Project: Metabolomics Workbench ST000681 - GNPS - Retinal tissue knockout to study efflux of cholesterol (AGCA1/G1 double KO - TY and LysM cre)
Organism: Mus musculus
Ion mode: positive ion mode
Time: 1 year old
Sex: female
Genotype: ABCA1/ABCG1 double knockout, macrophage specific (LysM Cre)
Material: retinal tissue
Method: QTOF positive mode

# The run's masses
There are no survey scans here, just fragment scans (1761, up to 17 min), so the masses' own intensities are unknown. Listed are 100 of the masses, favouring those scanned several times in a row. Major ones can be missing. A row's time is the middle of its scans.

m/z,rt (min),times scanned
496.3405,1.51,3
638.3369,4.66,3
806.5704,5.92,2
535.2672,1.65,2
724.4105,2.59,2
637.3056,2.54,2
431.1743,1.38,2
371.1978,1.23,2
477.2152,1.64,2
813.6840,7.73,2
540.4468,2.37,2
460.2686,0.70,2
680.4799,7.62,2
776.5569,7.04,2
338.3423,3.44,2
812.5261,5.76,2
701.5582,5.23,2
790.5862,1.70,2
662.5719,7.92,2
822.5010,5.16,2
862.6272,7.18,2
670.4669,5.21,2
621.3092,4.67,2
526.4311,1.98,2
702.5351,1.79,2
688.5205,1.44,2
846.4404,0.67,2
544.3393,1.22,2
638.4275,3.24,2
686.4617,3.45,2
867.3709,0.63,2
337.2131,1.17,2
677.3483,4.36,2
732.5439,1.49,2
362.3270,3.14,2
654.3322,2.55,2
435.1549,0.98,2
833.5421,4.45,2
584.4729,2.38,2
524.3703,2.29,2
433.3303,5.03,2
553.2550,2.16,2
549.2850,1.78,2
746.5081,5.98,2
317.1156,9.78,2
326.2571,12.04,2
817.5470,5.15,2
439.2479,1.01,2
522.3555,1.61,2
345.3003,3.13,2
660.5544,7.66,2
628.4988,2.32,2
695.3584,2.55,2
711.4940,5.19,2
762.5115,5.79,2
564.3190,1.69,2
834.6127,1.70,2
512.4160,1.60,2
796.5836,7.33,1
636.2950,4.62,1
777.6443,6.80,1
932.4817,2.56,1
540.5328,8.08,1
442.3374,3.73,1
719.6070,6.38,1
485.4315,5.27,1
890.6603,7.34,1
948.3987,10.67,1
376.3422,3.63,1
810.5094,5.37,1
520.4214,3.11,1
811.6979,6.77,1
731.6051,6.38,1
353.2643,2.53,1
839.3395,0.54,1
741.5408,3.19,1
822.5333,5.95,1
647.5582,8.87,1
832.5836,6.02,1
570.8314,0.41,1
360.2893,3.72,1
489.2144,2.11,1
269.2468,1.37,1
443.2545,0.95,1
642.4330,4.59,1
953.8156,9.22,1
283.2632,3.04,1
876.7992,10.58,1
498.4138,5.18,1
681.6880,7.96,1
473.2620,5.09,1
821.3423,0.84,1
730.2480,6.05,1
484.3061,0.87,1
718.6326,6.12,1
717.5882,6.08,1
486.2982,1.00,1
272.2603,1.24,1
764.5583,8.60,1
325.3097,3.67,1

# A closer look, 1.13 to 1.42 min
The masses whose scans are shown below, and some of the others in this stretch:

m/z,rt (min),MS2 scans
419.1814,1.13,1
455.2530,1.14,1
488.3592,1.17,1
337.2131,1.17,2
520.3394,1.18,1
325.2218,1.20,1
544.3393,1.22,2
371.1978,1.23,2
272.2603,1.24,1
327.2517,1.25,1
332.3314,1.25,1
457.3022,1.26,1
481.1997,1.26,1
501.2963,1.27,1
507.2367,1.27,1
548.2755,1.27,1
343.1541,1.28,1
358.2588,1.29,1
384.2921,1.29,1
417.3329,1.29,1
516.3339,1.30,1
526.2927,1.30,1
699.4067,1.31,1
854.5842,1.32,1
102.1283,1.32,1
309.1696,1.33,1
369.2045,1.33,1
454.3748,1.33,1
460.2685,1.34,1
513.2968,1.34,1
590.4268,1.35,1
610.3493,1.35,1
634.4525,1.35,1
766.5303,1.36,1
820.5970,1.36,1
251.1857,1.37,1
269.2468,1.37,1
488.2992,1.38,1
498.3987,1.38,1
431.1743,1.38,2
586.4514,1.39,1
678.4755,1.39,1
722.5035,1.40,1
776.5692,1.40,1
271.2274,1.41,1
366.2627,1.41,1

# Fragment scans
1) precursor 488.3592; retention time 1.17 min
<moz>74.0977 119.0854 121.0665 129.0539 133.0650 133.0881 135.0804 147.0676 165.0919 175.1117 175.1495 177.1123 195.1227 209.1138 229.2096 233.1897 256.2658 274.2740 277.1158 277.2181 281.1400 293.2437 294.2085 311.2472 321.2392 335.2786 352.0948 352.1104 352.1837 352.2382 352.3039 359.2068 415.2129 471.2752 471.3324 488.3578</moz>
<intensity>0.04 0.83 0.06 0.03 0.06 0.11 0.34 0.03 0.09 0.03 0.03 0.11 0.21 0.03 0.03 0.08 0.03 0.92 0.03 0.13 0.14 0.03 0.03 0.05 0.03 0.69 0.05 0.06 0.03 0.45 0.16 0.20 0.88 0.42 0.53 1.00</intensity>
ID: Precursor loses NH3 to 471.3324. Fragments with one fitting formula: 119.0854 C9H11+.

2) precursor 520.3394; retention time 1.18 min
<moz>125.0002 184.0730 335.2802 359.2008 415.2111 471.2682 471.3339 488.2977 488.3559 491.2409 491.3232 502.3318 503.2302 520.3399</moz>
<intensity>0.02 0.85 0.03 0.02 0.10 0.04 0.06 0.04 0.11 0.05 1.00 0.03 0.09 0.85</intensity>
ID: The ion is C26H51NO7P+.

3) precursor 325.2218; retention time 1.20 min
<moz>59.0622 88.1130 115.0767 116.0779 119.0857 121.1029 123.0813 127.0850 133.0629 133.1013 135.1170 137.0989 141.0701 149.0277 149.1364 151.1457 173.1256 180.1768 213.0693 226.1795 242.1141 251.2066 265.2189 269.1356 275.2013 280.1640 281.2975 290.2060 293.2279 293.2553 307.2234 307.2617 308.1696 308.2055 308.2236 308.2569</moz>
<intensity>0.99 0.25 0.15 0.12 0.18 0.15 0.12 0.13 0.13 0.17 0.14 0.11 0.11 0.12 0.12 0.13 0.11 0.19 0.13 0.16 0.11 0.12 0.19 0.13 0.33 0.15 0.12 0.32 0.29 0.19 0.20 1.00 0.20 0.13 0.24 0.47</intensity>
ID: Precursor loses C2H7N to 280.1640. Fragments with one fitting formula: 135.1170 C10H15+, 133.1013 C10H13+, 123.0813 C8H11O+, 119.0857 C9H11+, 115.0767 C6H11O2+, 88.1130 C5H14N+.

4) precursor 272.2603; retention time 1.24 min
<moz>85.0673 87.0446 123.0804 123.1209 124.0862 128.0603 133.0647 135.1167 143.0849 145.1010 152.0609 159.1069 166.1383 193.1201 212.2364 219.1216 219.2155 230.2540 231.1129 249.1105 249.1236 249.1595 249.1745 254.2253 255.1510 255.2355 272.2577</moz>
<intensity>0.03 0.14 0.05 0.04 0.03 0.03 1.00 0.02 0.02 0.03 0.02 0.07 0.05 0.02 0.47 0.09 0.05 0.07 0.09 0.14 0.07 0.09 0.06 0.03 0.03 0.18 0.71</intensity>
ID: Precursor loses NH3 to 255.2355. Fragments with one fitting formula: 87.0446 C4H7O2+.

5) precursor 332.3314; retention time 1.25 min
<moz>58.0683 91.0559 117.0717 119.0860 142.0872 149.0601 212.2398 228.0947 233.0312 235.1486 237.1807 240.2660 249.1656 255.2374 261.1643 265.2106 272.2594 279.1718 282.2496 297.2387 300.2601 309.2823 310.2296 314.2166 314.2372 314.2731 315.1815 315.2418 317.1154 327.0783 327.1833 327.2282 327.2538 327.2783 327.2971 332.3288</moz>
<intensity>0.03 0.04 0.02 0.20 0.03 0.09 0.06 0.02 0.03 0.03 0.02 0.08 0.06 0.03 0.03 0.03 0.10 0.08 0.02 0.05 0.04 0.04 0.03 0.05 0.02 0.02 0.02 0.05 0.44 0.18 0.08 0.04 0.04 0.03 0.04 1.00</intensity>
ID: Fragments with one fitting formula: 119.0860 C9H11+.

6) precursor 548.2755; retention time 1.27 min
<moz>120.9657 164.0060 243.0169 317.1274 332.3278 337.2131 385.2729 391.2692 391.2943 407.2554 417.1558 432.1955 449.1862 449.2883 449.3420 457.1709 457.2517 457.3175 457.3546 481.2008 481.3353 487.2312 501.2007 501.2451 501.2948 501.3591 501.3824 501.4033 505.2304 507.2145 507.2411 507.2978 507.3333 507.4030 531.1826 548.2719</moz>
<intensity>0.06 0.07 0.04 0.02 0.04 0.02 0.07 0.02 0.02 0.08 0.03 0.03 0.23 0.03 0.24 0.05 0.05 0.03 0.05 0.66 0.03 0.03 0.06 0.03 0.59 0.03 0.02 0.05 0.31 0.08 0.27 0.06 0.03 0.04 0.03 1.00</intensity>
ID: Best ion formula, uncertain: C27H44NNaO7P+. This ion alone may not settle the call.

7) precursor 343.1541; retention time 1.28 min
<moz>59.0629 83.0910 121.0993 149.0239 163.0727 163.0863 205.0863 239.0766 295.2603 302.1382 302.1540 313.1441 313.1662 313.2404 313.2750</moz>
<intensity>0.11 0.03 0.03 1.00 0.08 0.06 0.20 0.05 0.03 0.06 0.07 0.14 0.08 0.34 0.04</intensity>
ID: Likely formula C20H22O5 ([M+H]+, ion C20H23O5+). Confidence 0.86.
Assigned peaks: 313.1441 C19H21O4+; 205.0863 C12H13O3+; 149.0239 C8H5O3+

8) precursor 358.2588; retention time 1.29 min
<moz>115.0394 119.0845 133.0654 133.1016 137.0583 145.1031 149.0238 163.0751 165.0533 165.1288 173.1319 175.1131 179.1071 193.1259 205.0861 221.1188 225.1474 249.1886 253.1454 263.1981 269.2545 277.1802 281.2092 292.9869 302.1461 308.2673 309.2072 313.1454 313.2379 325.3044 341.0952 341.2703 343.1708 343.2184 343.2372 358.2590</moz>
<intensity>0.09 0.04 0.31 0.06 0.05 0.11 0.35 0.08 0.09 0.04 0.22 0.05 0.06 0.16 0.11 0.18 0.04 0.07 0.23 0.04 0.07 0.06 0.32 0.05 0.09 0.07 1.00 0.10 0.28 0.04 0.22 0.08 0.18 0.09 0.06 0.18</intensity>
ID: Precursor loses CH3NO to 313.2379. Fragments with one fitting formula: 133.1016 C10H13+, 115.0394 C5H7O3+.

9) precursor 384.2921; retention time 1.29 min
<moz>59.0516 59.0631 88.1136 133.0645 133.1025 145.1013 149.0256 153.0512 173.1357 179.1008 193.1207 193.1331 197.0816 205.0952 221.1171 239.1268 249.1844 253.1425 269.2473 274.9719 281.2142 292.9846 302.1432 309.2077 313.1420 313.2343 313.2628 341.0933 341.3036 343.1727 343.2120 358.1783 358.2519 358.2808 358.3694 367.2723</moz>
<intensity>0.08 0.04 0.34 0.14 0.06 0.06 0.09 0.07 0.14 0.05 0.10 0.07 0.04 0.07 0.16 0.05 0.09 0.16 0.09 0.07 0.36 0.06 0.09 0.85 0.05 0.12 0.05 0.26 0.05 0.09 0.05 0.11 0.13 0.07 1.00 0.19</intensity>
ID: Fragments with one fitting formula: 145.1013 C11H13+, 133.1025 C10H13+.

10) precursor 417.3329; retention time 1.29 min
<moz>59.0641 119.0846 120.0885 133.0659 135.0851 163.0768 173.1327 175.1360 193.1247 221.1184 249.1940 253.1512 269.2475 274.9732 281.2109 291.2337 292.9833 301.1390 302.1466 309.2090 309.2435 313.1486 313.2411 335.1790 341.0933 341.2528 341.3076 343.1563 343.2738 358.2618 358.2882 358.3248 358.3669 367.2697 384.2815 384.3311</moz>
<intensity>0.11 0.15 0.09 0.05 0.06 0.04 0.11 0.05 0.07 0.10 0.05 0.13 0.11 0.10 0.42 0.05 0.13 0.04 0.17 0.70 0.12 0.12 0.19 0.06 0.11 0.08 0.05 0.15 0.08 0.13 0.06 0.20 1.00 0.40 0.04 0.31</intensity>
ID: Precursor loses C3H9N to 358.2618. Fragments with one fitting formula: 173.1327 C13H17+.

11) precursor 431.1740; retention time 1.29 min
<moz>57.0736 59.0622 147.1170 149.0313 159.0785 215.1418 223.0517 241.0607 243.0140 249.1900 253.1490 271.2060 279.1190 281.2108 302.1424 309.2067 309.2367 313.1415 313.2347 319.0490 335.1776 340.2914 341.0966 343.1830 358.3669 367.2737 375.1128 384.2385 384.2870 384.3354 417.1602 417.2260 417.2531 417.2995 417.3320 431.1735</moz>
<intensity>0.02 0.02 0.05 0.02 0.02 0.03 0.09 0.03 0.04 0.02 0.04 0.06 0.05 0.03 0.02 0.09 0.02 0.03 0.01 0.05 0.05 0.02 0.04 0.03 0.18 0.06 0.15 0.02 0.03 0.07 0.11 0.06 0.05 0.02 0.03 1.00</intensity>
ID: Precursor loses C4H8 to 375.1128. Fragments with one fitting formula: 147.1170 C11H15+.

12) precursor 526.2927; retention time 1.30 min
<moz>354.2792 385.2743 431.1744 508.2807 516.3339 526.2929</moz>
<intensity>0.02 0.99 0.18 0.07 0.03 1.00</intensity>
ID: LPE 22:6, C27H44NO7P, [M+H]+; lysophosphatidylethanolamine by its class-specific fragments.
Assigned peaks: 526.2929 precursor; 508.2807 C27H43NO6P+; 385.2743 C25H37O3+

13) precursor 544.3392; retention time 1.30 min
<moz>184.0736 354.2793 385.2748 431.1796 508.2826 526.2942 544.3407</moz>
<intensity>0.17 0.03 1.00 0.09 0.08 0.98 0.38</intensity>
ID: Probably LPC 20:4, C28H50NO7P, as [M+H]+. Confidence 0.71.
Assigned peaks: 544.3407 precursor; 184.0736 C5H15NO4P+

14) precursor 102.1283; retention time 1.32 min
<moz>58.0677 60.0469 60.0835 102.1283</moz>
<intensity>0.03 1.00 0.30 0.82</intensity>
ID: Best ion formula, uncertain: C6H16N+. Some main peaks are unassigned, so the spectrum may be mixed.

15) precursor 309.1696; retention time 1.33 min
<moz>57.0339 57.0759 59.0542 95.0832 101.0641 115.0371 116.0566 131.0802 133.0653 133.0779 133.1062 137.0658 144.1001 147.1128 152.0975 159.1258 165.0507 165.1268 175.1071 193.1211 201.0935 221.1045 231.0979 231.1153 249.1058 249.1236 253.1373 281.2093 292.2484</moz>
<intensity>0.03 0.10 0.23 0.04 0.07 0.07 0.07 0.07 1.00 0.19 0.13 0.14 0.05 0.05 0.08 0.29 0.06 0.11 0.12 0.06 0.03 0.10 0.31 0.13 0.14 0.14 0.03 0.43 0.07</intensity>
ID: Best ion formula, uncertain: C17H25O5+. This scan alone may not settle the call.

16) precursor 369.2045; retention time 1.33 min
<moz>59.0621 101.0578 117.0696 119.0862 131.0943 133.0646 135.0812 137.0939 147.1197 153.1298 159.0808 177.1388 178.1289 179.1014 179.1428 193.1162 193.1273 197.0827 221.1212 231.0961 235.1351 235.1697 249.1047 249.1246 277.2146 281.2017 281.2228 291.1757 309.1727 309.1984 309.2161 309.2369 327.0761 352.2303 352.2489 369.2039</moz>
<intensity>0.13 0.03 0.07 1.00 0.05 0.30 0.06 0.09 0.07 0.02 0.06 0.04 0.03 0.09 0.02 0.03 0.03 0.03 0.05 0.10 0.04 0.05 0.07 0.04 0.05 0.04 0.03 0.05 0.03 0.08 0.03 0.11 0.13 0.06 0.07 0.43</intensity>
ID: Fragments with one fitting formula: 135.0812 C9H11O+, 119.0862 C9H11+, 117.0696 C9H9+.

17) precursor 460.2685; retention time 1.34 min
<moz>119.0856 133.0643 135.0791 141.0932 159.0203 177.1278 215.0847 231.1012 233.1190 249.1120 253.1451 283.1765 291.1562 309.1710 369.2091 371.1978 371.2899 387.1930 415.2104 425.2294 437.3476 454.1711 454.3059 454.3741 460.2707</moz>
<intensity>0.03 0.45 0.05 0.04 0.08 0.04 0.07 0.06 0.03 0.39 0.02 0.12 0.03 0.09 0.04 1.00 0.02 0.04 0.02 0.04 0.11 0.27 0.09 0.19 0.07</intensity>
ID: Best ion formula, uncertain: C26H38NO6+. This scan alone may not settle the call.

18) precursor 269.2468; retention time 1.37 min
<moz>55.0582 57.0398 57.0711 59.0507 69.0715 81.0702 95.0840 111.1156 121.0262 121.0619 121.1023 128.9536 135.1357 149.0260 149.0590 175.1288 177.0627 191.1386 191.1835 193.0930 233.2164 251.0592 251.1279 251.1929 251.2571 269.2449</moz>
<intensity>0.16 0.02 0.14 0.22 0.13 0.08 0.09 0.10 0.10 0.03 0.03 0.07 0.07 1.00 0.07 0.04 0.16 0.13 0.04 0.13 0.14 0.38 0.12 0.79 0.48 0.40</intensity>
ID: Best ion formula, uncertain: C17H33O2+. Some main peaks are unassigned, so the spectrum may be mixed.

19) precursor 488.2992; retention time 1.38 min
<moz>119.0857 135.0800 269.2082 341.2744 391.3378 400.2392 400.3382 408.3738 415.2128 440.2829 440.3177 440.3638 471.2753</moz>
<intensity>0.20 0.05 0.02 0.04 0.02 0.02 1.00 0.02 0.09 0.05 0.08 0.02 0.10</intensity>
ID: Precursor loses NH3 to 471.2753. Fragments with one fitting formula: 119.0857 C9H11+.

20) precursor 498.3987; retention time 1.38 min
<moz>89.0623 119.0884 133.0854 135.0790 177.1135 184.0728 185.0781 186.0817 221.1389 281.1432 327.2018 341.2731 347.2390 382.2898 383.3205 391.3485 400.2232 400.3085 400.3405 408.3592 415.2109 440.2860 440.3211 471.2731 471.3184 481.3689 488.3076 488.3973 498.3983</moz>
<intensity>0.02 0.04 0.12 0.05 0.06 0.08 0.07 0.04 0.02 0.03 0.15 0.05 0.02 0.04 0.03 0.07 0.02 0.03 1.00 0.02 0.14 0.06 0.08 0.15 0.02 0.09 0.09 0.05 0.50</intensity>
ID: Best ion formula, uncertain: C25H56NO8+. The call may need more than this one scan. Confidence 0.59.
Assigned peaks: 498.3983 precursor; 440.3211 C21H46NO8+; 400.3405 C23H46NO4+; 327.2018 C14H31O8+; 177.1135 C8H17O4+; 133.0854 C6H13O3+

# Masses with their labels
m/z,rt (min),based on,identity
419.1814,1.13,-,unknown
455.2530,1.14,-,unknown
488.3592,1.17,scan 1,unknown
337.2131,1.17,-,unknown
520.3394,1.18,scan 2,probably C26H51NO7P+
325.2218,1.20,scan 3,unknown
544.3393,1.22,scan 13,"likely LPC 20:4, C28H50NO7P [M+H]+"
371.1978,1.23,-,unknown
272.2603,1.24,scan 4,unknown
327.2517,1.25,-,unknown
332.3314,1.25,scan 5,unknown
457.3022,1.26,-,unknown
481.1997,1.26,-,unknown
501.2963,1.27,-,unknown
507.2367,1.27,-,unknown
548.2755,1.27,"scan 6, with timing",probably [M+Na]+ of the molecule that gives 526.2927 (LPE 22:6)
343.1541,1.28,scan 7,probably C20H22O5 [M+H]+
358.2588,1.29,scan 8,unknown
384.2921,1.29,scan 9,unknown
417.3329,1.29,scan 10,unknown
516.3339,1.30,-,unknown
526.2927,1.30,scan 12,"LPE 22:6, C27H44NO7P [M+H]+"
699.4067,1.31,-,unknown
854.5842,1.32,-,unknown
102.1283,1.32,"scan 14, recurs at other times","tentatively C6H16N+ (the spectrum may be mixed) (perhaps background, or a peak's tail)"
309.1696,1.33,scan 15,tentatively C17H25O5+
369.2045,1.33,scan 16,unknown
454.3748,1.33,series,"likely an ethoxylated polymer, one of a series 44.026 Da apart in neutral mass"
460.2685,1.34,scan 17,tentatively C26H38NO6+
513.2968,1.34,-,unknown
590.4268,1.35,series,"likely an ethoxylated polymer, one of a series 44.026 Da apart in neutral mass"
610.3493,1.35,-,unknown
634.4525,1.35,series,"likely an ethoxylated polymer, one of a series 44.026 Da apart in neutral mass"
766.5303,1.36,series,"likely an ethoxylated polymer, one of a series 44.026 Da apart in neutral mass"
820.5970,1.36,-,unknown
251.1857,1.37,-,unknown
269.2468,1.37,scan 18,tentatively C17H33O2+ (the spectrum may be mixed)
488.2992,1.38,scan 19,unknown
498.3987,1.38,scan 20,"tentatively C25H56NO8+, in a PEG-type series, so probably a contaminant"
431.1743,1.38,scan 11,unknown
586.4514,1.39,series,"likely an ethoxylated polymer, one of a series 44.026 Da apart in neutral mass"
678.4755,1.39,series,"likely an ethoxylated polymer, one of a series 44.026 Da apart in neutral mass"
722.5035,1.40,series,"likely an ethoxylated polymer, one of a series 44.026 Da apart in neutral mass"
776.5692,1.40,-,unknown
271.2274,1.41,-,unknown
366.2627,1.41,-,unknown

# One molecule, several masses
- At 1.30 min, 2 masses probably come from one molecule, LPE 22:6 (C27H44NO7P): 526.2927 [M+H]+ and 548.2755 [M+Na]+.